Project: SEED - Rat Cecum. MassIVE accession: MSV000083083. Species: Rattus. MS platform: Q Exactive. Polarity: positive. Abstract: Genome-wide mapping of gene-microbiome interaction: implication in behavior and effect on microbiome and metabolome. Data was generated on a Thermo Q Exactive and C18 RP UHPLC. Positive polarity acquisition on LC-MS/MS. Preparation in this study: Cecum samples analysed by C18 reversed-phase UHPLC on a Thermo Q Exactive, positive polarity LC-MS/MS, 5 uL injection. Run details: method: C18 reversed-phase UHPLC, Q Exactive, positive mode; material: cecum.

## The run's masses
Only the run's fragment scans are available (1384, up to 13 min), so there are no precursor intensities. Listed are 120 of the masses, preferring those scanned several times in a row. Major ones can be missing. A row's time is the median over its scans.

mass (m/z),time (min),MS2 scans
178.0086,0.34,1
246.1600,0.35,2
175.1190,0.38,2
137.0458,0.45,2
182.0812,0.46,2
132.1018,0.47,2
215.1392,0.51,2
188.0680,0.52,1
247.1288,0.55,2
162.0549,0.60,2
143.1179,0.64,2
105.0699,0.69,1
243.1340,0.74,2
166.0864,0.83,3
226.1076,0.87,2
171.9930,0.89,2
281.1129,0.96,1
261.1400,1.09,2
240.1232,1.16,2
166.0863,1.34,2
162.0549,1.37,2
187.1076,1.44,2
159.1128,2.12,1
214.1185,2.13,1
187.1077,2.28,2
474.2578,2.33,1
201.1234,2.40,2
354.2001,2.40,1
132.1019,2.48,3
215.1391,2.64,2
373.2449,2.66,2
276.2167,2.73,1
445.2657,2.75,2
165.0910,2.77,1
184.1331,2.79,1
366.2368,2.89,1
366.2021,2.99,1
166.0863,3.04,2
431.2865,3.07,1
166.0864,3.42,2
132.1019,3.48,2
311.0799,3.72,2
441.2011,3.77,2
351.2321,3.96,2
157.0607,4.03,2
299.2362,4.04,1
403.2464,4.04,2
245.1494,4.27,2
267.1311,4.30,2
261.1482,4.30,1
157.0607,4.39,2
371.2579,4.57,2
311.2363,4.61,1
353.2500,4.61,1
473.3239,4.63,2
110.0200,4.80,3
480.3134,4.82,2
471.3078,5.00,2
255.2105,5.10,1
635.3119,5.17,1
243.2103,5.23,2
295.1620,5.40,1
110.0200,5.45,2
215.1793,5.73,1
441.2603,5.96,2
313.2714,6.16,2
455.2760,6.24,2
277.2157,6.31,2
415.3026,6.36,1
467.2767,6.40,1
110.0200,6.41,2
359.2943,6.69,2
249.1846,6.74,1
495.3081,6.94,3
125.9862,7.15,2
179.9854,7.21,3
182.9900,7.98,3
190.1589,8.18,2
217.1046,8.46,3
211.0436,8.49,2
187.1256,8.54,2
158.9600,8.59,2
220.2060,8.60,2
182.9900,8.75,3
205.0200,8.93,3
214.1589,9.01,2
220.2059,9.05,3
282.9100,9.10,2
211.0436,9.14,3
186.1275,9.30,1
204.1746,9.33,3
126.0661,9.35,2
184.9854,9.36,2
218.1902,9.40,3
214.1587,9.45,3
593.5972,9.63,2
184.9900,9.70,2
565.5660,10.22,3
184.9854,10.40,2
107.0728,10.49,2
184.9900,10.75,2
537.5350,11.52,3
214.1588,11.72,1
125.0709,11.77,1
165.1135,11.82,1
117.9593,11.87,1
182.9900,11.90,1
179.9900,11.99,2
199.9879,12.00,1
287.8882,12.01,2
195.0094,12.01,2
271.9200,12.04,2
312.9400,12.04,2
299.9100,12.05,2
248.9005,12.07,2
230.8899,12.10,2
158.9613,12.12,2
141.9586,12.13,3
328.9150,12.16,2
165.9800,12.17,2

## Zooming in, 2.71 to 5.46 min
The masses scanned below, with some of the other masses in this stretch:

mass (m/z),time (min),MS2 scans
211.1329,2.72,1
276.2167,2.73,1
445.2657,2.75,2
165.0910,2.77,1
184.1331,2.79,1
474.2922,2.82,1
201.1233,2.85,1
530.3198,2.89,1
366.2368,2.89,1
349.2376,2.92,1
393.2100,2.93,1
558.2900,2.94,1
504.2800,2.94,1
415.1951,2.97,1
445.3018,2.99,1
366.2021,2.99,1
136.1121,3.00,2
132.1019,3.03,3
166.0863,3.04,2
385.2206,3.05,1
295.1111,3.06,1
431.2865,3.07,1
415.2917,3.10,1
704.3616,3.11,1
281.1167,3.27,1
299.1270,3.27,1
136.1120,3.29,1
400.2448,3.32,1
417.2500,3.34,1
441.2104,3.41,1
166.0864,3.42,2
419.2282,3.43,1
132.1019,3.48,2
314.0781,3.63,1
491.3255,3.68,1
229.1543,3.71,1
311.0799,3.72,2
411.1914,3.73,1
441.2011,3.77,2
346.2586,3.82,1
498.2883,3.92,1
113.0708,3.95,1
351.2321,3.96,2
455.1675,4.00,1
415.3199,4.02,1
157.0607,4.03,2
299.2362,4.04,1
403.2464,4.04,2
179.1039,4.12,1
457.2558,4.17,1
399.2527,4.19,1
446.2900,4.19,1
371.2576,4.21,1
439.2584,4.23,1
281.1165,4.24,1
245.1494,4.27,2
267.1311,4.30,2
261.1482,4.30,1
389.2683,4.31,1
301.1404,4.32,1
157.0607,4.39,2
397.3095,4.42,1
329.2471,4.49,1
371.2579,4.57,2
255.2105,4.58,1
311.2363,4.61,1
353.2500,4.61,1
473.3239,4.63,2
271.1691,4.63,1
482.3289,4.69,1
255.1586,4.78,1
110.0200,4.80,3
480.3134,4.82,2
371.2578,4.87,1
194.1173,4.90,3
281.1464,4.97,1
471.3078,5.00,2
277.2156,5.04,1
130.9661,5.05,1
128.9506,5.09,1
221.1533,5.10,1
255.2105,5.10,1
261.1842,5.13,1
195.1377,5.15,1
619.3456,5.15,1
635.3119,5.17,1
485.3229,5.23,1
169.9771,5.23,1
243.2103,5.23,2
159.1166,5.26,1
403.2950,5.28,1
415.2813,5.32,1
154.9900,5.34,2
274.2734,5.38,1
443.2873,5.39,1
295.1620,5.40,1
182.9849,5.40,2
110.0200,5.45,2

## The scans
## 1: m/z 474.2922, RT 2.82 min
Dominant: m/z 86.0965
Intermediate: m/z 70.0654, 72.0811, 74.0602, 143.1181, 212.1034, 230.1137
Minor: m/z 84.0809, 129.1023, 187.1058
Likely formula C21H39N5O7 ([M+H]+, ion C21H40N5O7+).
Peak formulas, by exact mass:
70.0654 = C4H8N+
72.0811 = C4H10N+
74.0602 = C3H8NO+
84.0809 = C5H10N+
86.0965 = C5H12N+
129.1023 = C6H13N2O+
143.1181 = C7H15N2O+
212.1034 = C9H14N3O3+
230.1137 = C9H16N3O4+

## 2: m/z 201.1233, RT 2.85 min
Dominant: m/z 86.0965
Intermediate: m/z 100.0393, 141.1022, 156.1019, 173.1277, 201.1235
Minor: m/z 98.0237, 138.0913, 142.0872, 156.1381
The ion is C9H17N2O3+.
Peak formulas, by exact mass:
86.0965 = C5H12N+
98.0237 = C4H4NO2+
100.0393 = C4H6NO2+
138.0913 = C8H12NO+ (CH5NO2 lost)
141.1022 = C7H13N2O+ (C2H4O2 lost)
156.1019 = C8H14NO2+ (CH3NO lost)
173.1277 = C8H17N2O2+ (CO lost)
201.1235 = C9H17N2O3+ (precursor)

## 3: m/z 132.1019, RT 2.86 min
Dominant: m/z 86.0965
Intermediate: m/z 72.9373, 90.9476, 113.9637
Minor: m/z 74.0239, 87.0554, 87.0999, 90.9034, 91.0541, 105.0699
The ion is C6H14NO2+. Possibly formed in the source.
Peak formulas, by exact mass:
86.0965 = C5H12N+ (CH2O2 lost)

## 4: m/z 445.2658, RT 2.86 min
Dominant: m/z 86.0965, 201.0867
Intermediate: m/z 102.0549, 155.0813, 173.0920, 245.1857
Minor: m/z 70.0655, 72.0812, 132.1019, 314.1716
Likely formula C20H36N4O7 ([M+H]+, ion C20H37N4O7+).
Peak formulas, by exact mass:
70.0655 = C4H8N+
72.0812 = C4H10N+
86.0965 = C5H12N+
102.0549 = C4H8NO2+
132.1019 = C6H14NO2+
155.0813 = C7H11N2O2+
173.0920 = C7H13N2O3+
201.0867 = C8H13N2O4+
245.1857 = C12H25N2O3+
314.1716 = C14H24N3O5+

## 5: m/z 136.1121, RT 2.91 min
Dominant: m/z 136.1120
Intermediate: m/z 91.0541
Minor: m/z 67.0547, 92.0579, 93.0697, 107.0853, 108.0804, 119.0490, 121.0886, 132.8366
The ion is C9H14N+.
Peak formulas, by exact mass:
91.0541 = C7H7+ (C2H7N lost)
93.0697 = C7H9+ (C2H5N lost)
107.0853 = C8H11+ (CH3N lost)
121.0886 = C8H11N+•
136.1120 = C9H14N+ (precursor)

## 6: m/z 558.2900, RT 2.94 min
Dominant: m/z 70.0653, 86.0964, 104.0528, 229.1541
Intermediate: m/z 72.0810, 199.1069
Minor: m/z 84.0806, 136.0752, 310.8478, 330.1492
Fragments with one fitting formula: 86.0964 C5H12N+, 84.0806 C5H10N+, 72.0810 C4H10N+, 70.0653 C4H8N+. Often a marker: 86.0964 (leucine or isoleucine immonium), 70.0653 (proline immonium); isomers are possible.

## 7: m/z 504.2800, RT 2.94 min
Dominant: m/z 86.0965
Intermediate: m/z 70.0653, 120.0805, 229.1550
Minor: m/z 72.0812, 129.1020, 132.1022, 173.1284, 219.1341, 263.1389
Ion formula probably C25H38N5O6+.
Peak formulas, by exact mass:
70.0653 = C4H8N+
72.0812 = C4H10N+
86.0965 = C5H12N+
120.0805 = C8H10N+
129.1020 = C6H13N2O+
132.1022 = C6H14NO2+
173.1284 = C8H17N2O2+
219.1341 = C9H19N2O4+
229.1550 = C11H21N2O3+
263.1389 = C14H19N2O3+

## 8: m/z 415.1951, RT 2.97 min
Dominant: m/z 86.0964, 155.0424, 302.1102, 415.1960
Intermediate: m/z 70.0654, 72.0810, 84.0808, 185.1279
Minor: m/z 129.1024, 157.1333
Likely formula C19H28N4O5 ([M+Na]+, ion C19H28N4NaO5+).
Peak formulas, by exact mass:
70.0654 = C4H8N+
72.0810 = C4H10N+
84.0808 = C5H10N+
86.0964 = C5H12N+
129.1024 = C6H13N2O+
155.0424 = C4H8N2NaO3+
157.1333 = C8H17N2O+
185.1279 = C9H17N2O2+
302.1102 = C13H17N3NaO4+
415.1960 = C19H28N4NaO5+ (precursor)

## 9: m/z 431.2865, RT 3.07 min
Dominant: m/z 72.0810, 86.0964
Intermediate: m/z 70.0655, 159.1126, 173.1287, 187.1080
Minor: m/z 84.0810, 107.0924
Likely formula C20H38N4O6 ([M+H]+, ion C20H39N4O6+).
Peak formulas, by exact mass:
70.0655 = C4H8N+
72.0810 = C4H10N+
84.0810 = C5H10N+
86.0964 = C5H12N+
159.1126 = C7H15N2O2+
173.1287 = C8H17N2O2+
187.1080 = C8H15N2O3+

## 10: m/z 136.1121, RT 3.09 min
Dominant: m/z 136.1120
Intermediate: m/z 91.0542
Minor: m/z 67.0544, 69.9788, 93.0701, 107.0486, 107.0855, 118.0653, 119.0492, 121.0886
The ion is C9H14N+.
Peak formulas, by exact mass:
67.0544 = C5H7+ (C4H7N lost)
91.0542 = C7H7+ (C2H7N lost)
93.0701 = C7H9+ (C2H5N lost)
121.0886 = C8H11N+•
136.1120 = C9H14N+ (precursor)

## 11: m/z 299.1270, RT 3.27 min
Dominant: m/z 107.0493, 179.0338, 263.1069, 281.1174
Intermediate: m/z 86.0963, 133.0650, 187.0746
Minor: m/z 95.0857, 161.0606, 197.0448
Level 4: C18H18O4 | [M+H]+.
Peak formulas, by exact mass:
95.0857 = C7H11+
107.0493 = C7H7O+
133.0650 = C9H9O+
161.0606 = C10H9O2+
179.0338 = C9H7O4+
187.0746 = C12H11O2+
263.1069 = C18H15O2+ (2 H2O lost)
281.1174 = C18H17O3+ (H2O lost)

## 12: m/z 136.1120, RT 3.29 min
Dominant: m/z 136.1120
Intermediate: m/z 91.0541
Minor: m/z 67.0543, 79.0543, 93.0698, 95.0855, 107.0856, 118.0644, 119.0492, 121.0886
The ion is C9H14N+.
Peak formulas, by exact mass:
67.0543 = C5H7+ (C4H7N lost)
79.0543 = C6H7+ (C3H7N lost)
91.0541 = C7H7+ (C2H7N lost)
93.0698 = C7H9+ (C2H5N lost)
95.0855 = C7H11+ (C2H3N lost)
107.0856 = C8H11+ (CH3N lost)
121.0886 = C8H11N+•
136.1120 = C9H14N+ (precursor)

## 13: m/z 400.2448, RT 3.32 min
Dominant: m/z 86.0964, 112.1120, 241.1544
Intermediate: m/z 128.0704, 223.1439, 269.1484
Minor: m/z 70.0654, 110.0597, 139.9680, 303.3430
Fragments with one fitting formula: 128.0704 C6H10NO2+, 112.1120 C7H14N+, 110.0597 C6H8NO+, 86.0964 C5H12N+, 70.0654 C4H8N+. Often a marker: 86.0964 (leucine or isoleucine immonium); isomers are possible. Candidate ion formulas, none certain: C19H34N3O6+ 0.18.

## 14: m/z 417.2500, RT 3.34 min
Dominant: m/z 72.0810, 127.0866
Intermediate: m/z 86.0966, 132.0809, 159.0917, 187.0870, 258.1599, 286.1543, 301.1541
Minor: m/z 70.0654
Likely formula C22H32N4O4 ([M+H]+, ion C22H33N4O4+). Class: Polypeptides.
Peak formulas, by exact mass:
70.0654 = C4H8N+
72.0810 = C4H10N+
86.0966 = C5H12N+
127.0866 = C6H11N2O+
132.0809 = C9H10N+
159.0917 = C10H11N2+
187.0870 = C11H11N2O+
258.1599 = C15H20N3O+
286.1543 = C16H20N3O2+
301.1541 = C17H21N2O3+
Possible structures for C22H32N4O4 [M+H]+ (probability):
CC(C)CC(NC(=O)C(Cc1c[nH]c2ccccc12)NC(=O)C(N)C(C)C)C(=O)O: 0.08
CCC(C)C(NC(=O)C(Cc1c[nH]c2ccccc12)NC(=O)C(N)C(C)C)C(=O)O: 0.05
other: 0.87

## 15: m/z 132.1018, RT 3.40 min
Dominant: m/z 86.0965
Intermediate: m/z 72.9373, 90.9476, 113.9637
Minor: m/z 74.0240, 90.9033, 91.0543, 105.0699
Likely formula C6H13NO2 ([M+H]+, ion C6H14NO2+). Class: Carboxylic acids and derivatives.
Peak formulas, by exact mass:
86.0965 = C5H12N+ (CH2O2 lost)
Possible structures for C6H13NO2 [M+H]+ (probability):
Isoleucine, CCC(C)C(N)C(=O)O: 0.50
Leucine, CC(C)CC(N)C(=O)O: 0.06
other: 0.44

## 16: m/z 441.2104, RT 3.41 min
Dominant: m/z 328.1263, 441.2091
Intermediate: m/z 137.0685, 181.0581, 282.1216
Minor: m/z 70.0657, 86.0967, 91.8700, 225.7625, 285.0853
Likely formula C21H30N4O5 ([M+Na]+, ion C21H30N4NaO5+).
Peak formulas, by exact mass:
70.0657 = C4H8N+
86.0967 = C5H12N+
137.0685 = C5H10N2NaO+
181.0581 = C6H10N2NaO3+
282.1216 = C14H17N3NaO2+
285.0853 = C13H14N2NaO4+
328.1263 = C15H19N3NaO4+
441.2091 = C21H30N4NaO5+ (precursor)

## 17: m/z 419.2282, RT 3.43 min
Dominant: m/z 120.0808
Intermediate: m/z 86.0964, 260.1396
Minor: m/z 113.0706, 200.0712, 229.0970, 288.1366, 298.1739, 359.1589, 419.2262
Appears at about the same time as scan 16, and the two masses fit one molecule, C21H30N4O5, as [M+Na]+ there and [M+H]+ here. That would make the ion C21H31N4O5+.
Peak formulas, by exact mass:
86.0964 = C5H12N+
113.0706 = C5H9N2O+
120.0808 = C8H10N+
200.0712 = C12H10NO2+
229.0970 = C13H13N2O2+
260.1396 = C14H18N3O2+
359.1589 = C19H23N2O5+ (C2H8N2 lost)
419.2262 = C21H31N4O5+ (precursor)

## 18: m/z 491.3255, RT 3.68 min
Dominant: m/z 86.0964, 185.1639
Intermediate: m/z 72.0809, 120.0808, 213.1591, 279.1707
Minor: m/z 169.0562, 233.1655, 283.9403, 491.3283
[M+H]+ of C26H42N4O5; a weak lead is CC(C)CC(N)C(=O)NC(CC(C)C)C(=O)NC(C(=O)NC(Cc1ccccc1)C(=O)O)C(C)C or something close to it. Class: Polypeptides.
Peak formulas, by exact mass:
72.0809 = C4H10N+
86.0964 = C5H12N+
120.0808 = C8H10N+
185.1639 = C10H21N2O+
213.1591 = C11H21N2O2+
233.1655 = C14H21N2O+
279.1707 = C15H23N2O3+
491.3283 = C26H43N4O5+ (precursor)

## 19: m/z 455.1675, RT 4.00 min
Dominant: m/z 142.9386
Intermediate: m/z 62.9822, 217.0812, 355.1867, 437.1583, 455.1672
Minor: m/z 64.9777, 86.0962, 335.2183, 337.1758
Mass differences fit H2O to 437.1583. Fragments with one fitting formula: 86.0962 C5H12N+.

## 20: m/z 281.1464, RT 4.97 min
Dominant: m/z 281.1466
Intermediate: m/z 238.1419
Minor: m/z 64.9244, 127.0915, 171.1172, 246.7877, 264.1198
Likely formula C12H22N2O4 ([M+Na]+, ion C12H22N2NaO4+).
Peak formulas, by exact mass:
238.1419 = C11H21NNaO3+ (HNCO lost)
264.1198 = C12H19NNaO4+ (NH3 lost)
281.1466 = C12H22N2NaO4+ (precursor)
Possible structures for C12H22N2O4 [M+Na]+ (probability):
NC(=O)NC(=O)CCCCCCCCCC(=O)O (in silico): 0.14
other: 0.86

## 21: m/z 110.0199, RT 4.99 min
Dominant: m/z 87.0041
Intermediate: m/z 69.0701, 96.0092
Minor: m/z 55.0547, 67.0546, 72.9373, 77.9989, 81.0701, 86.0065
Likely inorganic or metal-containing ion. A better scan would help confirm this.

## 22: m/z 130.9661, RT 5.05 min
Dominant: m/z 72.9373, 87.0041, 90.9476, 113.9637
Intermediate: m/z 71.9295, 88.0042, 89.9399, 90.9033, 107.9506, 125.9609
Likely inorganic or metal-containing ion.

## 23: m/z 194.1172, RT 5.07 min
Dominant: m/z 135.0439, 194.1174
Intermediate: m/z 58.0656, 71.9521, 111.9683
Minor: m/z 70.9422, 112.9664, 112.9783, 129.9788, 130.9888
Likely formula C11H16NO2 ([M]+, ion C11H16NO2+).
Peak formulas, by exact mass:
58.0656 = C3H8N+
135.0439 = C8H7O2+ (C3H9N lost)
194.1174 = C11H16NO2+ (precursor)
Possible structures for C11H16NO2 [M]+ (probability):
(4-carboxyphenyl)methyl-trimethylazanium, C[N+](C)(C)Cc1ccc(C(=O)O)cc1: 0.48
(3-carboxyphenyl)methyl-trimethylazanium, C[N+](C)(C)Cc1cccc(C(=O)O)c1: 0.03
other: 0.49

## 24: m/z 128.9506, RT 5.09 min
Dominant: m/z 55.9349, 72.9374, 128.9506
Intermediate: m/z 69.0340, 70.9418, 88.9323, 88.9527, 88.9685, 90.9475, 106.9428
Likely inorganic or metal-containing ion.

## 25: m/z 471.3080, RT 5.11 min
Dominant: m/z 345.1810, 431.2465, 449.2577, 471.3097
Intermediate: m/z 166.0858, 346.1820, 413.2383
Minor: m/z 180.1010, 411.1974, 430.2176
Ion formula probably C27H44NaO5+. A better scan would help confirm this. Some main peaks are unassigned, so the spectrum may be mixed.

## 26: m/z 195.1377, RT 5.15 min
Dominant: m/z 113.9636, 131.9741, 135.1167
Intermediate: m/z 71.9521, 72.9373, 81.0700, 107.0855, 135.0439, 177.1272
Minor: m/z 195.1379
The ion is C12H19O2+. A better scan would help confirm this. Some main peaks are unassigned, so the spectrum may be mixed.

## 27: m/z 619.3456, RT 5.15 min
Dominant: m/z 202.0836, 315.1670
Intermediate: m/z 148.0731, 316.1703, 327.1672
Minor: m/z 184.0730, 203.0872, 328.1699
[M+Na]+ of C33H48N4O6, probably Stercobilinogen, CCC1C(=O)NC(Cc2[nH]c(Cc3[nH]c(CC4NC(=O)C(C)C4CC)c(C)c3CCC(=O)O)c(CCC(=O)O)c2C)C1C.
Peak formulas, by exact mass:
148.0731 = C7H11NNaO+
202.0836 = C10H13NNaO2+
Possible structures for C33H48N4O6 [M+Na]+ (probability):
Stercobilinogen, CCC1C(=O)NC(Cc2[nH]c(Cc3[nH]c(CC4NC(=O)C(C)C4CC)c(C)c3CCC(=O)O)c(CCC(=O)O)c2C)C1C: 0.77
other: 0.23

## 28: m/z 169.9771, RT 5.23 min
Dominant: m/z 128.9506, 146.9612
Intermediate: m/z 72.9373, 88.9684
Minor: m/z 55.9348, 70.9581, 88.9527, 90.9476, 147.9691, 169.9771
Likely inorganic or metal-containing ion.

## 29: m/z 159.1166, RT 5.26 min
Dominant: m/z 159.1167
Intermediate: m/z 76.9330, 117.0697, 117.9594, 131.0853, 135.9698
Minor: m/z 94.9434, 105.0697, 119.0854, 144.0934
The ion is C12H15+. A better scan would help confirm this.

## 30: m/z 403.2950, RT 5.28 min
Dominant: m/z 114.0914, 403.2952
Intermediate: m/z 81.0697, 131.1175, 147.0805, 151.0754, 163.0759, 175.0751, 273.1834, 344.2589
Ion formula probably C24H39N2O3+.
Peak formulas, by exact mass:
81.0697 = C6H9+
114.0914 = C6H12NO+
131.1175 = C6H15N2O+
147.0805 = C10H11O+
151.0754 = C9H11O2+
163.0759 = C10H11O2+
175.0751 = C11H11O2+
344.2589 = C22H34NO2+ (C2H5NO lost)
403.2952 = C24H39N2O3+ (precursor)

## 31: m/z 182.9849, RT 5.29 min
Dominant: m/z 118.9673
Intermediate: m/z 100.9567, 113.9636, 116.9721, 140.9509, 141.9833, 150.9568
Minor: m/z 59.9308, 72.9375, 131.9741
Likely inorganic or metal-containing ion.

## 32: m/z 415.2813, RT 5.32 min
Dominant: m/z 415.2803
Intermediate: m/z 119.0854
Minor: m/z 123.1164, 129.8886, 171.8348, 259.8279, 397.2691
Ion formula probably C24H40NaO4+.
Peak formulas, by exact mass:
119.0854 = C9H11+
123.1164 = C9H15+
415.2803 = C24H40NaO4+ (precursor)

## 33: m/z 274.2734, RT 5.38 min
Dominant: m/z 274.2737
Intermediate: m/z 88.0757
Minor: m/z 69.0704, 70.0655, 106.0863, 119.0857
The ion is C16H36NO2+.
Peak formulas, by exact mass:
69.0704 = C5H9+
70.0655 = C4H8N+
88.0757 = C4H10NO+
106.0863 = C4H12NO2+
274.2737 = C16H36NO2+ (precursor)

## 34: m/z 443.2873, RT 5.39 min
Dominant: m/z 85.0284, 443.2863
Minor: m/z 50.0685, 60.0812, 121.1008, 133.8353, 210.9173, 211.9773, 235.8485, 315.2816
Fragments with one fitting formula: 121.1008 C9H13+, 85.0284 C4H5O2+, 60.0812 C3H10N+. Often a marker: 85.0284 (the acylcarnitine marker); isomers are possible.

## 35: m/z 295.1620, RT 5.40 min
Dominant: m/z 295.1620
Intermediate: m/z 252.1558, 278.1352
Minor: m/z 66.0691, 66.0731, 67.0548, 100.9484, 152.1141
The ion is C13H24N2NaO4+. A better scan would help confirm this.
Peak formulas, by exact mass:
67.0548 = C5H7+
252.1558 = C12H23NNaO3+ (HNCO lost)
278.1352 = C13H21NNaO4+ (NH3 lost)
295.1620 = C13H24N2NaO4+ (precursor)

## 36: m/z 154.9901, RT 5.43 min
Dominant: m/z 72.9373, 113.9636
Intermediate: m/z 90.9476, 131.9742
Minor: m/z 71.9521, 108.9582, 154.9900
Likely inorganic or metal-containing ion.

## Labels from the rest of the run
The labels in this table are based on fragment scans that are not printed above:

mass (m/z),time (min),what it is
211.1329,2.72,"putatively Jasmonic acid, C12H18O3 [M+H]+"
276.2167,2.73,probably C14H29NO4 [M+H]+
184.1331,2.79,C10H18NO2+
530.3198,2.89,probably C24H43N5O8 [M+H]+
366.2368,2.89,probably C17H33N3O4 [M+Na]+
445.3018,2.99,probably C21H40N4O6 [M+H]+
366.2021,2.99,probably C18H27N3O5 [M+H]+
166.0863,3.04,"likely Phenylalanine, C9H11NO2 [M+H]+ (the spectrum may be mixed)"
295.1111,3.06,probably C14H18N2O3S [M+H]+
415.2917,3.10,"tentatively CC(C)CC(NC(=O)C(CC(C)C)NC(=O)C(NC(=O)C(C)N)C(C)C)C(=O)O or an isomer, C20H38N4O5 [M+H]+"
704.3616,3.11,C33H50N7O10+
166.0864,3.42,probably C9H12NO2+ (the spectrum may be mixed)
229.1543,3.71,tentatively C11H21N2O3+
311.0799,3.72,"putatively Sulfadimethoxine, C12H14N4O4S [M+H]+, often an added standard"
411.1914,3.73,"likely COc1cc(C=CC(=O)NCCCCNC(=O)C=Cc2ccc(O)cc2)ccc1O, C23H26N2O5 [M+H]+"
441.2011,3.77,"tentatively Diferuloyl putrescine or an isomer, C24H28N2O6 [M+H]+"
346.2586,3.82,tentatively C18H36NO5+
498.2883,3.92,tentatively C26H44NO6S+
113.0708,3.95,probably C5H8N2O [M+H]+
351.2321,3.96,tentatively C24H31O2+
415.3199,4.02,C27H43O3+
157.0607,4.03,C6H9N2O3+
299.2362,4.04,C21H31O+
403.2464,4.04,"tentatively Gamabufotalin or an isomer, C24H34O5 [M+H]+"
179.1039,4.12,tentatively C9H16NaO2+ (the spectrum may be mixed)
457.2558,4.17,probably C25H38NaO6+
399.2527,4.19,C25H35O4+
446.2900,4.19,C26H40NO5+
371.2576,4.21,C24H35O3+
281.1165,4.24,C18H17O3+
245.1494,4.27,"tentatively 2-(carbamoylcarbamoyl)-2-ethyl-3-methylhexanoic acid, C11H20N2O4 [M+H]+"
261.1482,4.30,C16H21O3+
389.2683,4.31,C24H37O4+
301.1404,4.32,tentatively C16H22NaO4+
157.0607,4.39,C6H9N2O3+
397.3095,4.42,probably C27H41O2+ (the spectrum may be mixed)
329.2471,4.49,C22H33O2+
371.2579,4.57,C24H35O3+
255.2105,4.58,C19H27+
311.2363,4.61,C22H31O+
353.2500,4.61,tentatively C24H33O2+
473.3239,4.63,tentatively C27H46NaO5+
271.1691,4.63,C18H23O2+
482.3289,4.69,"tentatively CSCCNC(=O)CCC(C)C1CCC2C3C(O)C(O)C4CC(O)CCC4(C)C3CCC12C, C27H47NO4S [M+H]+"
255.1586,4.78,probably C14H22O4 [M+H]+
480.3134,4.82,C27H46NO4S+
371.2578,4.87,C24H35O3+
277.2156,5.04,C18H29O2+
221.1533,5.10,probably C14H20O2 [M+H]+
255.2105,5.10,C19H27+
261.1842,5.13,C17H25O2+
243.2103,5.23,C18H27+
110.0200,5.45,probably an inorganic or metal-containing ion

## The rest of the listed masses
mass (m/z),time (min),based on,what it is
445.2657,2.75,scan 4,probably C20H36N4O7 [M+H]+
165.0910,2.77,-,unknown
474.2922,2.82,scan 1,probably C21H39N5O7 [M+H]+
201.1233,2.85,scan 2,C9H17N2O3+
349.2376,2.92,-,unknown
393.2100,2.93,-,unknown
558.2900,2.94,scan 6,unknown
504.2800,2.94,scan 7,tentatively C25H38N5O6+
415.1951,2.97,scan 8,probably C19H28N4O5 [M+Na]+
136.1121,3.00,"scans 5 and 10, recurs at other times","C9H14N+ (perhaps background, or a peak's tail)"
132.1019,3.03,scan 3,C6H14NO2+
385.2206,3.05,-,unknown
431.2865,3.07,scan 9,probably C20H38N4O6 [M+H]+
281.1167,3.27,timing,probably [M+H-H2O]+ of the molecule that gives 299.1270 (C18H18O4)
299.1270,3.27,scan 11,probably C18H18O4 [M+H]+
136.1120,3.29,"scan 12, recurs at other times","C9H14N+ (perhaps background, or a peak's tail)"
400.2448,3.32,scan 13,unknown
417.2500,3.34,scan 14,probably C22H32N4O4 [M+H]+
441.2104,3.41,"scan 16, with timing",probably [M+Na]+ of the molecule that gives 419.2282 (C21H30N4O5)
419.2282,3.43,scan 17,probably C21H30N4O5 [M+H]+
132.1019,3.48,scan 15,probably C6H13NO2 [M+H]+
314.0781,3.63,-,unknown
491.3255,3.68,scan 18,"tentatively CC(C)CC(N)C(=O)NC(CC(C)C)C(=O)NC(C(=O)NC(Cc1ccccc1)C(=O)O)C(C)C or an isomer, C26H42N4O5 [M+H]+"
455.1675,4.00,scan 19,unknown
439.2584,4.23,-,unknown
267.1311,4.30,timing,probably [M+Na]+ of the molecule that gives 245.1494 (C11H20N2O4)
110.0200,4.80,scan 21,probably an inorganic or metal-containing ion
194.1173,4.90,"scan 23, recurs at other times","probably C11H16NO2 [M]+ (perhaps background, or a peak's tail)"
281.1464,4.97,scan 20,probably C12H22N2O4 [M+Na]+
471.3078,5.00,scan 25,tentatively C27H44NaO5+ (the spectrum may be mixed)
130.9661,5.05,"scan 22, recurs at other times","probably an inorganic or metal-containing ion (perhaps background, or a peak's tail)"
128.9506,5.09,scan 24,probably an inorganic or metal-containing ion
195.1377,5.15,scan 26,probably C12H19O2+ (the spectrum may be mixed)
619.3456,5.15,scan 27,"likely Stercobilinogen, C33H48N4O6 [M+Na]+"
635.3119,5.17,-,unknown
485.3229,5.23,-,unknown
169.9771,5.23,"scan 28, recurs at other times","probably an inorganic or metal-containing ion (perhaps background, or a peak's tail)"
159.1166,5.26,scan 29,probably C12H15+
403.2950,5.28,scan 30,tentatively C24H39N2O3+
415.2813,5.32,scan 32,tentatively C24H40NaO4+
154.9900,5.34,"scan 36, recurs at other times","probably an inorganic or metal-containing ion (perhaps background, or a peak's tail)"
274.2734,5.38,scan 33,C16H36NO2+
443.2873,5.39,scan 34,unknown
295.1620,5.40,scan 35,probably C13H24N2NaO4+
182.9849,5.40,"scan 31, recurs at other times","probably an inorganic or metal-containing ion (perhaps background, or a peak's tail)"

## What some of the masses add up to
- At 3.27 min, 2 masses probably come from one molecule, C18H18O4: 299.1270 [M+H]+ and 281.1167 [M+H-H2O]+.
- At 3.43 min, 2 masses probably come from one molecule, C21H30N4O5: 419.2282 [M+H]+ and 441.2104 [M+Na]+.
- At 4.27 min, 2 masses probably come from one molecule, tentatively 2-(carbamoylcarbamoyl)-2-ethyl-3-methylhexanoic acid (C11H20N2O4): 245.1494 [M+H]+ and 267.1311 [M+Na]+.